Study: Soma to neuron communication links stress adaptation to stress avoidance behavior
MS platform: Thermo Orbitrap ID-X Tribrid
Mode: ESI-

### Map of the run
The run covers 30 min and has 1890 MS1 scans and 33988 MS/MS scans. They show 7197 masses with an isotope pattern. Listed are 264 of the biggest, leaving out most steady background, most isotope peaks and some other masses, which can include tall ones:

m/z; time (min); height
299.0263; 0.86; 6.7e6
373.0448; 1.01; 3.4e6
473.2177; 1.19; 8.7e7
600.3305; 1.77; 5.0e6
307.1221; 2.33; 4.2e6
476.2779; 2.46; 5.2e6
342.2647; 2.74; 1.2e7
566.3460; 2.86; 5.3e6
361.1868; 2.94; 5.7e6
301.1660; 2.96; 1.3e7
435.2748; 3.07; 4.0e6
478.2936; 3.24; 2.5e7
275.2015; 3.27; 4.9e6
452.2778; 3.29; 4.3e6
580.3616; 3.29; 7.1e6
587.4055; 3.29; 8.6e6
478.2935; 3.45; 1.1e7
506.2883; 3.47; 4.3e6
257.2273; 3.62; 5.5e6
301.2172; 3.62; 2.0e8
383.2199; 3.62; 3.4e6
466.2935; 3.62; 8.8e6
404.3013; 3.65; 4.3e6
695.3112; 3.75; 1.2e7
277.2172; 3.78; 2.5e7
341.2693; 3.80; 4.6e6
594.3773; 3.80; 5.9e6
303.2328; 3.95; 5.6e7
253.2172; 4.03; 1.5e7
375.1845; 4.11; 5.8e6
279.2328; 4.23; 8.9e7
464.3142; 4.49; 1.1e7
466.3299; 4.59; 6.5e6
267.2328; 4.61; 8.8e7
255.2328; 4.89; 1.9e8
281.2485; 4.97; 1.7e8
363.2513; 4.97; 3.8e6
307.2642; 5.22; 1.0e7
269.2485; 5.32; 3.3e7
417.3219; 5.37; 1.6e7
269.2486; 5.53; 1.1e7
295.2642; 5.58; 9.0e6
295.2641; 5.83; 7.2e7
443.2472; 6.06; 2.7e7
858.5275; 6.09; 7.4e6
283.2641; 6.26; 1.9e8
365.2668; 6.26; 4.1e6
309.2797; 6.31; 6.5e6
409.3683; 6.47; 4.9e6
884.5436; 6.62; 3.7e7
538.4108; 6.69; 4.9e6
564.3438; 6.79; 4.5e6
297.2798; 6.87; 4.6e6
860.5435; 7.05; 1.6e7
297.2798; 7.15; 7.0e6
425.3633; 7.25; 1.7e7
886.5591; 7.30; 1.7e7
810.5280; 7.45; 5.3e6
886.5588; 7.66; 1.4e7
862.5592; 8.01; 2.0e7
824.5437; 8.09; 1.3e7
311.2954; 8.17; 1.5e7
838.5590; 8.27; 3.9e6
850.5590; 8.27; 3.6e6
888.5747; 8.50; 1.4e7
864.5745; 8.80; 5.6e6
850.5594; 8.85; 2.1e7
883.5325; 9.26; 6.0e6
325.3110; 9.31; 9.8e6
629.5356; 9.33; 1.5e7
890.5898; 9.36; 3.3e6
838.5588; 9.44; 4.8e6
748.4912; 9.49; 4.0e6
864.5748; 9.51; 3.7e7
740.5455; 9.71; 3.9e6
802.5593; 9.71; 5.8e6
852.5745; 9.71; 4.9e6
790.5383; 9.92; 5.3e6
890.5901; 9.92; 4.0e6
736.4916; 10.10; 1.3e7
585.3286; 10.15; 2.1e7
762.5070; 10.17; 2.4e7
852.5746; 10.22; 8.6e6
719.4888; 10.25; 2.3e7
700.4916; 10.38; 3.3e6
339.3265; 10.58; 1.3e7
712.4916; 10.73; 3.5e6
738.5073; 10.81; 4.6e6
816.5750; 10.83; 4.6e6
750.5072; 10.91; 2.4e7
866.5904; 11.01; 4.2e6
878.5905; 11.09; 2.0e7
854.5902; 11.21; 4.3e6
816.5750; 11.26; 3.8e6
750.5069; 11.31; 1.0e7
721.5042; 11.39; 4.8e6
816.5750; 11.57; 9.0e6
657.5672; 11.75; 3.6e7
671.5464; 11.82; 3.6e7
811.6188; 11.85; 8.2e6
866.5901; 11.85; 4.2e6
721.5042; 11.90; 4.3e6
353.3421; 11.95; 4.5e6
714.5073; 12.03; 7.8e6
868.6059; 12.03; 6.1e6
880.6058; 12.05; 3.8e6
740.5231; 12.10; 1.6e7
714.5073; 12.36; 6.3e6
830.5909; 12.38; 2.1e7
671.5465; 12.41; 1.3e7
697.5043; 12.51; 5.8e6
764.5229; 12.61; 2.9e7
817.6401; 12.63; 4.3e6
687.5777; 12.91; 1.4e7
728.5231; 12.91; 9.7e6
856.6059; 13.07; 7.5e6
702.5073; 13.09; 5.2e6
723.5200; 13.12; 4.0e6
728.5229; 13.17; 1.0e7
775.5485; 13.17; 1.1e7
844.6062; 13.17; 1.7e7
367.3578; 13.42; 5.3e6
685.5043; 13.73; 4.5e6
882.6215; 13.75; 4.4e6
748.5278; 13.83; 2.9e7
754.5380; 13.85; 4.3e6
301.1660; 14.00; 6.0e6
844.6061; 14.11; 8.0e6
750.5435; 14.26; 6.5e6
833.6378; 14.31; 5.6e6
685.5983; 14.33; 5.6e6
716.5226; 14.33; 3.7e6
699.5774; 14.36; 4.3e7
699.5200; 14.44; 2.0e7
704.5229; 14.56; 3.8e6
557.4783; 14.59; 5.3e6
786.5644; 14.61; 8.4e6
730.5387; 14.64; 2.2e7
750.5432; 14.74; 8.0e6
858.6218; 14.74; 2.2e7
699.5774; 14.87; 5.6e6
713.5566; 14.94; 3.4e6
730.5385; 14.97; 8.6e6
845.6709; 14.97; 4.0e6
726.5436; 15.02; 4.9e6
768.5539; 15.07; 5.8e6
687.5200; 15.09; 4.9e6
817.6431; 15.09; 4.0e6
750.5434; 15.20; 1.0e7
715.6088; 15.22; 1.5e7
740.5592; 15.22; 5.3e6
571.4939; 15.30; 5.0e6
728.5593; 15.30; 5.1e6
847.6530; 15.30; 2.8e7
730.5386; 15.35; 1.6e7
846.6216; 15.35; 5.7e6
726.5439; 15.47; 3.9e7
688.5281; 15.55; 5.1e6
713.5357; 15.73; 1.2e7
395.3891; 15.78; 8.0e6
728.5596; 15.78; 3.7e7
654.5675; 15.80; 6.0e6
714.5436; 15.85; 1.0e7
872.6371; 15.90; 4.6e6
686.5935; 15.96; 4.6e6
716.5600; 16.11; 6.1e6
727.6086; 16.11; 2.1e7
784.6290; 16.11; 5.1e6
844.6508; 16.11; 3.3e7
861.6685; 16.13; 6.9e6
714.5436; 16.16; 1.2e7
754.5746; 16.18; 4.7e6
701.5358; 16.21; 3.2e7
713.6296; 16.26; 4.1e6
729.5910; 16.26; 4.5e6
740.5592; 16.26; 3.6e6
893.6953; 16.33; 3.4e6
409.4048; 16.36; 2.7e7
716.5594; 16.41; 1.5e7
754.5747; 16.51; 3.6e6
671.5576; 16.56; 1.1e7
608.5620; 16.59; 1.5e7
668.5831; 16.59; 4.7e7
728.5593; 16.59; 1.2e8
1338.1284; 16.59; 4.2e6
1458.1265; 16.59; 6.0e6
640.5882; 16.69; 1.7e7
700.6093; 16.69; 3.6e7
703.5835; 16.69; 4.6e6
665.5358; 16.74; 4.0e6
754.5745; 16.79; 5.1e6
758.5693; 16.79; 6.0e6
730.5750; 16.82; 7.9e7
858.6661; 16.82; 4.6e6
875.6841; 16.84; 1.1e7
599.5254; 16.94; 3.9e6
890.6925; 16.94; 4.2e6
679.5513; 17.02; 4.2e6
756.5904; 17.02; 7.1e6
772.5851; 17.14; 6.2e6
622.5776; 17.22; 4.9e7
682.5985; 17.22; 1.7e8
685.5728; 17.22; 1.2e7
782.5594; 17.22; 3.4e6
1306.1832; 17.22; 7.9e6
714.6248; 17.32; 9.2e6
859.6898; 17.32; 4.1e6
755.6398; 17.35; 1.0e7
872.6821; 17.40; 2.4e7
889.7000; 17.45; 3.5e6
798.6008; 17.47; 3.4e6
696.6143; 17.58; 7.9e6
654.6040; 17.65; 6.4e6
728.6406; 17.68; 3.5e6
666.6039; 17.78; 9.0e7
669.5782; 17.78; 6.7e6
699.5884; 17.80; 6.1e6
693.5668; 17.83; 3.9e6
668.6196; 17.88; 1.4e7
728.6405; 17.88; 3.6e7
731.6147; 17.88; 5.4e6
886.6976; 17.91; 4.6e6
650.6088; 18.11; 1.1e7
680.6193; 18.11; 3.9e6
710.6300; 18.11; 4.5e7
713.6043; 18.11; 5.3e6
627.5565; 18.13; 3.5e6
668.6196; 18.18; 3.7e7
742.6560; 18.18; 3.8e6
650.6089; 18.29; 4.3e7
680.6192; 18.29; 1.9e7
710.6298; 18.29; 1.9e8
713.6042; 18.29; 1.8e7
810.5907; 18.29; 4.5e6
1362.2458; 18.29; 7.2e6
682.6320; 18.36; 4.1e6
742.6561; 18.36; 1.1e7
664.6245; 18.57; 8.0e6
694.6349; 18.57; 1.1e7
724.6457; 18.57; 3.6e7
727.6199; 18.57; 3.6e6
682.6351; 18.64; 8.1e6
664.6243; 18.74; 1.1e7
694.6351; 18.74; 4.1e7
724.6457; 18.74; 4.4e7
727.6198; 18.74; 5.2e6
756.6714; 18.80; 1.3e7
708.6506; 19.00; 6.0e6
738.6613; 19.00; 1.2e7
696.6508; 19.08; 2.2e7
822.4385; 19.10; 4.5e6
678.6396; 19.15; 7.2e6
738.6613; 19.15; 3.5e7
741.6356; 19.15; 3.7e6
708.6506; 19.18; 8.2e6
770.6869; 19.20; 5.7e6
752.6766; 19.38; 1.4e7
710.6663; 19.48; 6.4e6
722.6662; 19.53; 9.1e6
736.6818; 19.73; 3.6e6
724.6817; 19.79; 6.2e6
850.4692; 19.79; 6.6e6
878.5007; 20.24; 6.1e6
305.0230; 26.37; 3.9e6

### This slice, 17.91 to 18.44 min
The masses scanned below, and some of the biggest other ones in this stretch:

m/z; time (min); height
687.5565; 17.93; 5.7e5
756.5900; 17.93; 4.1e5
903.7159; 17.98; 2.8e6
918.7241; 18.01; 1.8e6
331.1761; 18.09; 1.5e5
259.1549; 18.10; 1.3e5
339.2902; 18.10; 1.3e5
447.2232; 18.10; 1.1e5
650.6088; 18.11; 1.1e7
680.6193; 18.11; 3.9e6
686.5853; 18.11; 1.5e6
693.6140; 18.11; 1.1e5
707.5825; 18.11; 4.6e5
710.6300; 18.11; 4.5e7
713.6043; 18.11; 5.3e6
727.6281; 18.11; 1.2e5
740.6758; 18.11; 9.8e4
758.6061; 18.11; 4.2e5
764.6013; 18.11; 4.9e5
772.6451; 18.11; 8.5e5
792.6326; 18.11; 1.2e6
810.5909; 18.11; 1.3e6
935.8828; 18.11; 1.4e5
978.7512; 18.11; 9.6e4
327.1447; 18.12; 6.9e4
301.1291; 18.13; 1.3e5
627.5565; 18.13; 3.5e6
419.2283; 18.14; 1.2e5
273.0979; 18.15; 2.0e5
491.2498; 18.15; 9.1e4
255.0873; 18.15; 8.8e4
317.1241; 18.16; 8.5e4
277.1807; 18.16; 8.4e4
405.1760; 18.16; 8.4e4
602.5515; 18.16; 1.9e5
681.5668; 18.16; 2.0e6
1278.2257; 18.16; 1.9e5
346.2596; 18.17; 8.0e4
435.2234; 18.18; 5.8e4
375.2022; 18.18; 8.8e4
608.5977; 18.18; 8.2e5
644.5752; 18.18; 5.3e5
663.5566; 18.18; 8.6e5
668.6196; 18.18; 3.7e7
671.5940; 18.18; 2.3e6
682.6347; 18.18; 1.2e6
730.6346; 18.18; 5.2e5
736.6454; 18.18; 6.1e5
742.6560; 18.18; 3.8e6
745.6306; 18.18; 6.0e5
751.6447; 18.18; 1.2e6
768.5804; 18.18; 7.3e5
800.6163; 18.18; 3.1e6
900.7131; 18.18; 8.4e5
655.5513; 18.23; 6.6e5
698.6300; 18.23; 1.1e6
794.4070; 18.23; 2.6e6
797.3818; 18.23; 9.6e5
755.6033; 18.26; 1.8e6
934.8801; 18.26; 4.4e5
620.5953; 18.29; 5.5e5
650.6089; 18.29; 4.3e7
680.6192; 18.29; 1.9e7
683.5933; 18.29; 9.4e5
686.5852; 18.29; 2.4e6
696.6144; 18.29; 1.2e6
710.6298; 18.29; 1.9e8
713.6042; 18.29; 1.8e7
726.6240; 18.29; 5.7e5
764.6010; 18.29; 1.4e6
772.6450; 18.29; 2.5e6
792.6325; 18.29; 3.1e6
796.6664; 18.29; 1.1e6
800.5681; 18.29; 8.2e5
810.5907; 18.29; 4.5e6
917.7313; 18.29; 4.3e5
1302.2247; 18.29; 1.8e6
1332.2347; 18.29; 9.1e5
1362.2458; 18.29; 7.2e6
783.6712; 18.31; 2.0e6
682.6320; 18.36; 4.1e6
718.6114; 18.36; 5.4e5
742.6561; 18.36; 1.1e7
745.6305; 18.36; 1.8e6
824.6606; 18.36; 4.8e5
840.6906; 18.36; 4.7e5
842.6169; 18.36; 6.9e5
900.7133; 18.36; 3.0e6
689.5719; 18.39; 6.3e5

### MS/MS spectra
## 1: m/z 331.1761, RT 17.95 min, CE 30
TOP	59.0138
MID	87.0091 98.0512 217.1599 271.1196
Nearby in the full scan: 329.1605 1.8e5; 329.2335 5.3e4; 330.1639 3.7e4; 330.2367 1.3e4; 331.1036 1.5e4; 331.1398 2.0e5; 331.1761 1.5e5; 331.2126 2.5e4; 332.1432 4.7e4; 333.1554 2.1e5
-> Composition C16H27O7-; not identified further.
Peak formulas, by exact mass:
  m/z 59.0138 C2H3O2-
  m/z 87.0091 C3H3O3-
  m/z 217.1599 C15H21O-
  m/z 271.1196 C13H19O6- loss of C3H8O

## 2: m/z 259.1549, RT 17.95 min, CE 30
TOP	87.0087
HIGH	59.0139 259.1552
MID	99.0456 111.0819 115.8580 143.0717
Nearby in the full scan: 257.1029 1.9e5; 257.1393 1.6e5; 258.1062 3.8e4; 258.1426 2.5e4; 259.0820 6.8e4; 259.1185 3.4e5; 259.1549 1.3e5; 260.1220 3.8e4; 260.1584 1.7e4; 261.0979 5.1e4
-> Composition C13H23O5-; not identified further.
Peak formulas, by exact mass:
  m/z 59.0139 C2H3O2-
  m/z 87.0087 C3H3O3- loss of C10H20O2
  m/z 99.0456 C5H7O2- loss of C8H16O3
  m/z 111.0819 C7H11O- loss of C6H12O4
  m/z 143.0717 C7H11O3- loss of C6H12O2
  m/z 259.1552 precursor

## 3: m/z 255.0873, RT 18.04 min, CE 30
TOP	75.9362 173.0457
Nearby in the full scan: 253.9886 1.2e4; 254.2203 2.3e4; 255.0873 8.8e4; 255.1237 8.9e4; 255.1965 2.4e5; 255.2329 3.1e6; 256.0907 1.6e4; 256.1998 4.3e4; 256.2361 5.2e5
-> Composition C12H15O6-; not identified further. This scan alone may not settle the call. The spectrum may be mixed.

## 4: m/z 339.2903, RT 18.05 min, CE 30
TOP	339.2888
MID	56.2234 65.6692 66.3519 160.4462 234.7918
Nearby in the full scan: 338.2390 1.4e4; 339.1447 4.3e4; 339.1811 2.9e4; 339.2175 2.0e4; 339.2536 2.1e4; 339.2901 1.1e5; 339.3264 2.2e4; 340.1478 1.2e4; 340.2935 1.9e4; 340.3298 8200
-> Tentative composition C21H39O3-. This scan alone may not settle the call. The spectrum may be mixed.

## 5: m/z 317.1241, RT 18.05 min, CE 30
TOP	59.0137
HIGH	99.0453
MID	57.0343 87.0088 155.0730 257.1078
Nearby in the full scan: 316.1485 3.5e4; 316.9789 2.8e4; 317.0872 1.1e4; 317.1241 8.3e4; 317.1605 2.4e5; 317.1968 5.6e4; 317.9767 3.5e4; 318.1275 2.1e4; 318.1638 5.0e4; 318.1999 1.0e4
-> Tentative composition C14H21O8-. The spectrum may be mixed.
Peak formulas, by exact mass:
  m/z 57.0343 C3H5O-
  m/z 59.0137 C2H3O2-
  m/z 87.0088 C3H3O3-
  m/z 99.0453 C5H7O2-

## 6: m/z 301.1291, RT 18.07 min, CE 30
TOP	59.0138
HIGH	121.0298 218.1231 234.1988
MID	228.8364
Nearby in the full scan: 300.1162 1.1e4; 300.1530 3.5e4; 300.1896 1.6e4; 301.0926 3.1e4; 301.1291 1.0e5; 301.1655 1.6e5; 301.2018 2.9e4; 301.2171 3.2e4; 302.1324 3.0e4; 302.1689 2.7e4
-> Composition C14H21O7-; not identified further. This scan alone may not settle the call. The spectrum may be mixed.
Peak formulas, by exact mass:
  m/z 59.0138 C2H3O2-
  m/z 121.0298 C7H5O2- loss of C7H16O5

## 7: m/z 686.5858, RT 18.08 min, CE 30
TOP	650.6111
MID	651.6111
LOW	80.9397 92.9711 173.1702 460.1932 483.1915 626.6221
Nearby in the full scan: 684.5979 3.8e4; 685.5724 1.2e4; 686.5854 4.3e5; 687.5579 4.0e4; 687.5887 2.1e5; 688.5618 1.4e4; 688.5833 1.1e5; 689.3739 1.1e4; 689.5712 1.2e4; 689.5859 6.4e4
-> Reads as inorganic or metal-containing ion.

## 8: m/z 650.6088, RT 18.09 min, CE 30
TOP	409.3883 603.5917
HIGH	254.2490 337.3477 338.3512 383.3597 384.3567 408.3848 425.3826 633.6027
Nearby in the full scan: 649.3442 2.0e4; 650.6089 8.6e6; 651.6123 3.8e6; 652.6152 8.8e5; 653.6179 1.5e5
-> Composition C41H80NO4-; not identified further.

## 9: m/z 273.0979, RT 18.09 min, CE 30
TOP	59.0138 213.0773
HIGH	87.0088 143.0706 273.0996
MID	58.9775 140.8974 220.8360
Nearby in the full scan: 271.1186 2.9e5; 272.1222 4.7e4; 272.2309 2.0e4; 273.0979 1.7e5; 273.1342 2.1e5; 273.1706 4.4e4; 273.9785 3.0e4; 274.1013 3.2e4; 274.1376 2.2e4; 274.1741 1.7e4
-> Mass differences fit C2H4O2 to 213.0773. Candidate ion formulas, none certain: C12H17O7- 0.84. The first would be C12H18O7 as [M-H]-. Under C12H17O7-: assigned product ions: 213.0773 C10H13O5-, 143.0706 C7H11O3-, 87.0088 C3H3O3-, 59.0138 C2H3O2-. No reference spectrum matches. The spectrum may be mixed.

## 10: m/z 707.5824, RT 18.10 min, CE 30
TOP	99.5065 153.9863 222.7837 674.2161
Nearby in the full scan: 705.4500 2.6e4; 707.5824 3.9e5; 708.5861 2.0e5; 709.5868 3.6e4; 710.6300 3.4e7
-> Tentative composition C43H79O7-. This scan alone may not settle the call. Much of the strong signal is not assigned to this ion.

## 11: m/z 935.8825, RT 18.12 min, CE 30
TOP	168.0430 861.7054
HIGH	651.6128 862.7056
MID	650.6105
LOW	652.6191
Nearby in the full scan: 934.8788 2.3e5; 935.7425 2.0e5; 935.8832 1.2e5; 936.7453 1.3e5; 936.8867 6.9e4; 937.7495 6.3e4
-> Tentative composition C59H116NO6-. The selected precursor is its M+1 isotope peak. The spectrum may be mixed.

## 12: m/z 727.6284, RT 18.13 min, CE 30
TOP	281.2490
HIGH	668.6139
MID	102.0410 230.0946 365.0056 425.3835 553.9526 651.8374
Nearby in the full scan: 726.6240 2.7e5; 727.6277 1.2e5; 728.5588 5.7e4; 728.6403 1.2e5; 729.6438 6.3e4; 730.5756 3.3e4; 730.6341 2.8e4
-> Tentative composition C43H84NO7-. The selected precursor is its M+1 isotope peak.

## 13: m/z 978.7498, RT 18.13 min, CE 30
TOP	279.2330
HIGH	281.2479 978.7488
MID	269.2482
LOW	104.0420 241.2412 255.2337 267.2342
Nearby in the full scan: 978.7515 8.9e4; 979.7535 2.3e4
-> C57H105NO9P-; most likely C57H106NO9P as [M-H]-. No structure assigned. Likely class: Glycerophospholipids.
Ranked candidates for C57H106NO9P [M-H]-:
  CCCCCC=CCC=CCCCCCCCC(=O)OC(COC(=O)CCCCCCCCCCCCCCC)COP(=O)(O)OCCNC(=O)CCCCCCCCCC=CCCCCCC: 0.19
  not listed: 0.81
Peak formulas, by exact mass:
  m/z 255.2337 C16H31O2-
  m/z 269.2482 C17H33O2-
  m/z 279.2330 C18H31O2-
  m/z 281.2479 C18H33O2-
  m/z 978.7488 precursor

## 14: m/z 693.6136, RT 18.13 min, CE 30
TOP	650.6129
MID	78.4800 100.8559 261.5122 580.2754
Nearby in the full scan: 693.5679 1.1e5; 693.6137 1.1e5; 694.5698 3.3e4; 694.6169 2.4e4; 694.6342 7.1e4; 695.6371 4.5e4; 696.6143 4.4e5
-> Reads as inorganic or metal-containing ion. This scan alone may not settle the call.

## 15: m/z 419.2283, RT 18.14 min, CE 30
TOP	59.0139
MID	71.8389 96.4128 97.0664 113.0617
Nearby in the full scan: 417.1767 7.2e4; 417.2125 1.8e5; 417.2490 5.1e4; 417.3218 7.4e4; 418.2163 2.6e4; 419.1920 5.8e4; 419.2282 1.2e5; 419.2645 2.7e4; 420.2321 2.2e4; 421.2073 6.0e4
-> Composition C20H35O9-; not identified further.
Peak formulas, by exact mass:
  m/z 59.0139 C2H3O2-
  m/z 97.0664 C6H9O-
  m/z 113.0617 C6H9O2-

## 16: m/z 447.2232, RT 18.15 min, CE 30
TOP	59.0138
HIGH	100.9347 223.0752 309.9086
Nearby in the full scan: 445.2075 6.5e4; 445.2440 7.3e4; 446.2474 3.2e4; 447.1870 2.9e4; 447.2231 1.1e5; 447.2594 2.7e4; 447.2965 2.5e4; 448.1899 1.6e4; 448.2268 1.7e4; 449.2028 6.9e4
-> Tentative composition C21H35O10-. This scan alone may not settle the call.

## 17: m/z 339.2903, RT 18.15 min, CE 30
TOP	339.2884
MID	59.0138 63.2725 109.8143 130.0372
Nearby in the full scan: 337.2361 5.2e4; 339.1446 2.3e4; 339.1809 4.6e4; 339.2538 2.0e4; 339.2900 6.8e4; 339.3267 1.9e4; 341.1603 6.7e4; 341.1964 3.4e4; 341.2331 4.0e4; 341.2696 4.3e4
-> Tentative composition C21H39O3-. This scan alone may not settle the call. The spectrum may be mixed.

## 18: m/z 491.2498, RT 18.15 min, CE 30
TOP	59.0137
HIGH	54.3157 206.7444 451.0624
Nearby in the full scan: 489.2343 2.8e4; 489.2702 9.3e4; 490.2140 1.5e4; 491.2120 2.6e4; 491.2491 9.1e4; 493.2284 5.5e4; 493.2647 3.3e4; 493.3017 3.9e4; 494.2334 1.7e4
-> Tentative composition C23H39O11-. Another ion of the same compound would help confirm this. Much of the strong signal is not assigned to this ion.

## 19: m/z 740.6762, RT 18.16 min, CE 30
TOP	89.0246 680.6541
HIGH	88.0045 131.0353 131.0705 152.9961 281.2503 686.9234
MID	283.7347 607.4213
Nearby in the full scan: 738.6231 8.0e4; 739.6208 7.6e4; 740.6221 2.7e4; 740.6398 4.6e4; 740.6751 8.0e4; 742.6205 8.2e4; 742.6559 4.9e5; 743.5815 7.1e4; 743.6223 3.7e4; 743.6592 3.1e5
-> Probably Cer 43:0;O3, C43H87NO4, as [M+CH3COO]-.
Peak formulas, by exact mass:
  m/z 88.0045 C2H2NO3-
  m/z 89.0246 C3H5O3-
  m/z 131.0353 C5H7O4-
  m/z 131.0705 C6H11O3-
  m/z 680.6541 C43H86NO4- loss of C2H4O2

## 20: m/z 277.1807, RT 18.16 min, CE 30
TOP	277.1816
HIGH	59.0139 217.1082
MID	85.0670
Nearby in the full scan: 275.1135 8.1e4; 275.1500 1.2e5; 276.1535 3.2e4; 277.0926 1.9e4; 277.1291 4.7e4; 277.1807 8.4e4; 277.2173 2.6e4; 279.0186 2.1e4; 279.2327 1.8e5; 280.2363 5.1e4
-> Tentative composition C17H25O3-. The spectrum may be mixed.

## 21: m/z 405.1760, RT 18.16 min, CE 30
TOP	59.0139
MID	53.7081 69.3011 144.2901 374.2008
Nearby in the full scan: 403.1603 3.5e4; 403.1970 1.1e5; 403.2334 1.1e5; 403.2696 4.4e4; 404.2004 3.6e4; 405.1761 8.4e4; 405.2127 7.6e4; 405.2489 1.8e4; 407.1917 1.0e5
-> Tentative composition C18H29O10-. This scan alone may not settle the call. The spectrum may be mixed.

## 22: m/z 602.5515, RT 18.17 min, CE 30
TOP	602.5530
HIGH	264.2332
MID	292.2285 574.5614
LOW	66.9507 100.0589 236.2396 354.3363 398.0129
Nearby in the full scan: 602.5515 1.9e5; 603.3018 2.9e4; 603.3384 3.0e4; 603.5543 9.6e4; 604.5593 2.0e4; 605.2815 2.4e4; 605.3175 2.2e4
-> A weak lead: Cer 39:3;O2, C39H73NO3, [M-H]-.
Peak formulas, by exact mass:
  m/z 264.2332 C17H30NO-
  m/z 292.2285 C18H30NO2-
  m/z 602.5530 precursor

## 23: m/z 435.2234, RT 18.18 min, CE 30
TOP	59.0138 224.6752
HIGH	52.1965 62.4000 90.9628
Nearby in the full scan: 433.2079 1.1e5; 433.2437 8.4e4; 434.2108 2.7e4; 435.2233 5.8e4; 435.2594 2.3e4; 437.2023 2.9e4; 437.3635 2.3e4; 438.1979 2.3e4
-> Tentative composition C20H35O10-. This scan alone may not settle the call. Much of the strong signal is not assigned to this ion.

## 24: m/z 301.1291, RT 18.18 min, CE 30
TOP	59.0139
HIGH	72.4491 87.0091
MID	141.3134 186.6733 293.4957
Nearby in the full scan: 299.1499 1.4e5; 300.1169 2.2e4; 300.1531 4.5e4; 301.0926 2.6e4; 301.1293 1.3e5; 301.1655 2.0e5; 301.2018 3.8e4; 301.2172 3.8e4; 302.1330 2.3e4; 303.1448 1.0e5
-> Composition C14H21O7-; not identified further. The spectrum may be mixed.
Peak formulas, by exact mass:
  m/z 59.0139 C2H3O2-
  m/z 87.0091 C3H3O3-

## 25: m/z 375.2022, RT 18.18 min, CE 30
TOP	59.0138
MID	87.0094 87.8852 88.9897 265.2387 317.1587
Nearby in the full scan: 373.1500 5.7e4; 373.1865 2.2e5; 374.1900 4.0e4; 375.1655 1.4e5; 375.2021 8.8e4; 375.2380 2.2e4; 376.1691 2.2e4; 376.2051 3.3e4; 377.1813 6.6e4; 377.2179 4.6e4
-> Tentative composition C18H31O8-. The spectrum may be mixed.
Peak formulas, by exact mass:
  m/z 59.0138 C2H3O2-
  m/z 87.0094 C3H3O3-

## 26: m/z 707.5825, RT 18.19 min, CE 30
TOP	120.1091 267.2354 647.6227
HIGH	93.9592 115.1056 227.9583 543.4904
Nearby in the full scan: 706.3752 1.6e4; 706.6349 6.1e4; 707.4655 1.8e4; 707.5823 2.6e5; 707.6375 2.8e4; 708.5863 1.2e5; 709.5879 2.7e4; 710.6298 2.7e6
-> Tentative composition C43H79O7-. Much of the strong signal is not assigned to this ion.

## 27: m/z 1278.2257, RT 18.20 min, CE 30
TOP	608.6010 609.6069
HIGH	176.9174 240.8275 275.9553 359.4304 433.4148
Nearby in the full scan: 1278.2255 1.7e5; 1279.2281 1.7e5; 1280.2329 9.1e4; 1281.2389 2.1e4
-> Tentative composition C80H161N2O8-. Another ion of the same compound would help confirm this. Much of the strong signal is not assigned to this ion.

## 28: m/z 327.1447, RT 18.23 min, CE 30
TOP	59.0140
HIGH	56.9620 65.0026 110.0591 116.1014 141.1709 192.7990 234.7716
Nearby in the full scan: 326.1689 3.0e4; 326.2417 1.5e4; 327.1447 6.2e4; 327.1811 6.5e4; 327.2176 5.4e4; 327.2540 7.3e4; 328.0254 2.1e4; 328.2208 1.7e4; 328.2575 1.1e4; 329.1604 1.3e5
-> Tentative composition C16H23O7-. This scan alone may not settle the call. The spectrum may be mixed.

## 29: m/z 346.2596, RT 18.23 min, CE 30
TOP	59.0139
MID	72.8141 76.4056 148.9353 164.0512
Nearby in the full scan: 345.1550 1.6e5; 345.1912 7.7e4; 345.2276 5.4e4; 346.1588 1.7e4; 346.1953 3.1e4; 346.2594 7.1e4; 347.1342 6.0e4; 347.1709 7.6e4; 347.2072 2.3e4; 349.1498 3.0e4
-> Composition C18H36NO5-; not identified further.
Peak formulas, by exact mass:
  m/z 59.0139 C2H3O2-

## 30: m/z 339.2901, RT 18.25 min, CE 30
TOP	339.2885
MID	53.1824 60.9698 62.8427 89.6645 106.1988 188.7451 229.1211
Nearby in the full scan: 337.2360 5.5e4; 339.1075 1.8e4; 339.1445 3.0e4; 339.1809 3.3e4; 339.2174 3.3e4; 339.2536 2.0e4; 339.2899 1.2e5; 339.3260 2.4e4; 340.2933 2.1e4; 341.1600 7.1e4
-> Tentative composition C21H39O3-. This scan alone may not settle the call. Much of the strong signal is not assigned to this ion. The spectrum may be mixed.

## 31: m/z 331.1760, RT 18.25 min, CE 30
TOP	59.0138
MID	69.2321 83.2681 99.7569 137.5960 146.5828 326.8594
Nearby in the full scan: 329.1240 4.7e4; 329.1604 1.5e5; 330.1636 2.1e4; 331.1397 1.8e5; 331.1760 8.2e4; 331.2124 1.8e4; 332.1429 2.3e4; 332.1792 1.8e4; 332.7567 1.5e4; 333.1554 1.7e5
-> Composition C16H27O7-; not identified further. This scan alone may not settle the call. The spectrum may be mixed.
Peak formulas, by exact mass:
  m/z 59.0138 C2H3O2-

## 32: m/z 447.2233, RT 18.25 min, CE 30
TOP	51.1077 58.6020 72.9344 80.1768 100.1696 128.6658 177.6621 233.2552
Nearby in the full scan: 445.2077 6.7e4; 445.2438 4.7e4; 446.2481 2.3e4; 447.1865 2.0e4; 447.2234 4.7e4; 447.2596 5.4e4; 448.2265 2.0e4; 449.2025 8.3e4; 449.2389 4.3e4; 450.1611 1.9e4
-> Tentative composition C21H35O10-. This scan alone may not settle the call. Much of the strong signal is not assigned to this ion. The spectrum may be mixed.

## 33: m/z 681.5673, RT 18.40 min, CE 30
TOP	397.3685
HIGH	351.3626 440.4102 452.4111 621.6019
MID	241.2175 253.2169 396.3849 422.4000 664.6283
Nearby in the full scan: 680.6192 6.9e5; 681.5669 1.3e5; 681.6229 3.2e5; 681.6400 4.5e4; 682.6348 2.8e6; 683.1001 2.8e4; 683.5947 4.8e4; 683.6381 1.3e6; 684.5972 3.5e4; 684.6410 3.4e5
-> Candidate ion formulas, none certain: C42H73N4O3- 0.14. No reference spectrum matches. The spectrum may be mixed.

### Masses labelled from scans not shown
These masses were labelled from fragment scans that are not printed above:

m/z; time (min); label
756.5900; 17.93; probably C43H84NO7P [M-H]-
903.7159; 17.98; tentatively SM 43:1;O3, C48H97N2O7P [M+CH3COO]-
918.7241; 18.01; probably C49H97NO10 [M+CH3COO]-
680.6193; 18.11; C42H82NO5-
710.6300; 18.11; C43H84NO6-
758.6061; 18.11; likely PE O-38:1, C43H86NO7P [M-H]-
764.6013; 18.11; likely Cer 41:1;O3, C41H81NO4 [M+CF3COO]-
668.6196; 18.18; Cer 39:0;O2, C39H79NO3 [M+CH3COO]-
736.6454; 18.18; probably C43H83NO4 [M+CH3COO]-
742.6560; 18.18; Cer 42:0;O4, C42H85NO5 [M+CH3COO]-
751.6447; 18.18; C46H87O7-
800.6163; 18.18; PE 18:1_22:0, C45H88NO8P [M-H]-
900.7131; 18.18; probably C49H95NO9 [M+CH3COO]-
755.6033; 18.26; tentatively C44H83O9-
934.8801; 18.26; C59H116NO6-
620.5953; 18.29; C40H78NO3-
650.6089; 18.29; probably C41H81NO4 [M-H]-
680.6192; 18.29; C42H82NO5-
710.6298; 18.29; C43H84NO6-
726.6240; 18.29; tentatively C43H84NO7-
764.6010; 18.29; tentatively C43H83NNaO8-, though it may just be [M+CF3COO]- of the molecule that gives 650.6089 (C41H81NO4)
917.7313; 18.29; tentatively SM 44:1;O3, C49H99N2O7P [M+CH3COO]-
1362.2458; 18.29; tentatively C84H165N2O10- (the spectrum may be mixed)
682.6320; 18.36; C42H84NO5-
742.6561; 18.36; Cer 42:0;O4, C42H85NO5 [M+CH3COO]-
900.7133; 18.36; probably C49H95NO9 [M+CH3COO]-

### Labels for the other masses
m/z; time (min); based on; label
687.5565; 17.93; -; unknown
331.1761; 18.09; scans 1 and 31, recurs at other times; C16H27O7- (perhaps background, or a peak's tail)
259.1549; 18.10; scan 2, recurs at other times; C13H23O5- (perhaps background, or a peak's tail)
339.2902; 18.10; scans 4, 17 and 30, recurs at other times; tentatively C21H39O3- (the spectrum may be mixed) (perhaps background, or a peak's tail)
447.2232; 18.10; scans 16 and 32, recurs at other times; tentatively C21H35O10- (perhaps background, or a peak's tail)
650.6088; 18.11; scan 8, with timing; probably [M-H]- of the molecule that gives 764.6013 (likely Cer 41:1;O3)
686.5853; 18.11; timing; probably [M+Cl]- of the molecule that gives 764.6013 (likely Cer 41:1;O3)
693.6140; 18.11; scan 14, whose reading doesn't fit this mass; unknown
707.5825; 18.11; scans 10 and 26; tentatively C43H79O7- (the spectrum may be mixed)
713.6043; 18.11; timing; probably [M+NO3]- of the molecule that gives 764.6013 (likely Cer 41:1;O3)
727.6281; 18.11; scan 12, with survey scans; probably an isotope peak of 726.6243
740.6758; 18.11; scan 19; likely Cer 43:0;O3, C43H87NO4 [M+CH3COO]-
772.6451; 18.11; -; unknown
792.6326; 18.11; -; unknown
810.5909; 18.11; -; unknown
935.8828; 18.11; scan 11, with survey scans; probably an isotope peak of 934.8797
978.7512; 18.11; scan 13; probably C57H106NO9P [M-H]-
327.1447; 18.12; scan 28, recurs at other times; tentatively C16H23O7- (the spectrum may be mixed) (perhaps background, or a peak's tail)
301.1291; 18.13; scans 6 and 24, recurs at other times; probably C14H21O7- (the spectrum may be mixed) (perhaps background, or a peak's tail)
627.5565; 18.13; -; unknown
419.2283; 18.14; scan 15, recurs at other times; C20H35O9- (perhaps background, or a peak's tail)
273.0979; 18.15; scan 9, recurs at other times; unknown (perhaps background, or a peak's tail)
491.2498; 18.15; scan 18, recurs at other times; tentatively C23H39O11- (the spectrum may be mixed) (perhaps background, or a peak's tail)
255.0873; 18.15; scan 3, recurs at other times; probably C12H15O6- (the spectrum may be mixed) (perhaps background, or a peak's tail)
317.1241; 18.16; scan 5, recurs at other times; tentatively C14H21O8- (the spectrum may be mixed) (perhaps background, or a peak's tail)
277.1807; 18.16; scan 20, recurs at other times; tentatively C17H25O3- (the spectrum may be mixed) (perhaps background, or a peak's tail)
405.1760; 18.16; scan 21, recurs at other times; tentatively C18H29O10- (the spectrum may be mixed) (perhaps background, or a peak's tail)
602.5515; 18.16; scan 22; tentatively Cer 39:3;O2, C39H73NO3 [M-H]-
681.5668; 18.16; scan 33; unknown
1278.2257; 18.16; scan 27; tentatively C80H161N2O8- (the spectrum may be mixed)
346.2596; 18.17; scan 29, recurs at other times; C18H36NO5- (perhaps background, or a peak's tail)
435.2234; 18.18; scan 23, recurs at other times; tentatively C20H35O10- (the spectrum may be mixed) (perhaps background, or a peak's tail)
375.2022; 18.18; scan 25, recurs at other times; tentatively C18H31O8- (the spectrum may be mixed) (perhaps background, or a peak's tail)
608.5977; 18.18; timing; probably [M-H]- of the molecule that gives 668.6196 (Cer 39:0;O2)
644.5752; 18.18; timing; probably [M+Cl]- of the molecule that gives 668.6196 (Cer 39:0;O2)
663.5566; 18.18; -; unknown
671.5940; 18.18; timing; probably [M+NO3]- of the molecule that gives 668.6196 (Cer 39:0;O2)
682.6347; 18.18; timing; probably [M-H]- of the molecule that gives 742.6560 (Cer 42:0;O4)
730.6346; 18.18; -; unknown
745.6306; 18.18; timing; probably [M+NO3]- of the molecule that gives 742.6560 (Cer 42:0;O4)
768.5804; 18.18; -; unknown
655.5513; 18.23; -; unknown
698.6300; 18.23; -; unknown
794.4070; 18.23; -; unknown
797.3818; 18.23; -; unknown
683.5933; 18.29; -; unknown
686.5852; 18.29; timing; probably [M+Cl]- of the molecule that gives 650.6089 (C41H81NO4)
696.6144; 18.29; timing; probably [M+HCOO]- of the molecule that gives 650.6089 (C41H81NO4)
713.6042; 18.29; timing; probably [M+NO3]- of the molecule that gives 650.6089 (C41H81NO4)
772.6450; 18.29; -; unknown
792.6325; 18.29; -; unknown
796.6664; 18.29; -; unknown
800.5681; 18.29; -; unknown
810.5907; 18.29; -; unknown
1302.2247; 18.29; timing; probably [2M-H]- of the molecule that gives 650.6089 (C41H81NO4)
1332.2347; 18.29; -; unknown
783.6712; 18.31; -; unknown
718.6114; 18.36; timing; probably [M+Cl]- of the molecule that gives 742.6561 (Cer 42:0;O4)
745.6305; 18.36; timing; probably [M+NO3]- of the molecule that gives 742.6561 (Cer 42:0;O4)
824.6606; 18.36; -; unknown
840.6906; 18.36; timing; probably [M-H]- of the molecule that gives 900.7133 (C49H95NO9)
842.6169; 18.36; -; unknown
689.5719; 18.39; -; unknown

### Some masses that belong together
- At 18.11 min, 4 masses probably come from one molecule, likely Cer 41:1;O3 (C41H81NO4): 764.6013 [M+CF3COO]-, 650.6088 [M-H]-, 686.5853 [M+Cl]- and 713.6043 [M+NO3]-.
- At 18.18 min, 4 masses probably come from one molecule, Cer 39:0;O2 (C39H79NO3): 668.6196 [M+CH3COO]-, 608.5977 [M-H]-, 644.5752 [M+Cl]- and 671.5940 [M+NO3]-.
- At 18.18 min, 3 masses probably come from one molecule, Cer 42:0;O4 (C42H85NO5): 742.6560 [M+CH3COO]-, 682.6347 [M-H]- and 745.6306 [M+NO3]-.
- At 18.29 min, 5 masses probably come from one molecule, C41H81NO4: 650.6089 [M-H]-, 696.6144 [M+HCOO]-, 686.5852 [M+Cl]-, 713.6042 [M+NO3]- and 1302.2247 [2M-H]-.
- At 18.36 min, 3 masses probably come from one molecule, Cer 42:0;O4 (C42H85NO5): 742.6561 [M+CH3COO]-, 718.6114 [M+Cl]- and 745.6305 [M+NO3]-.
- At 18.36 min, 2 masses probably come from one molecule, C49H95NO9: 900.7133 [M+CH3COO]- and 840.6906 [M-H]-.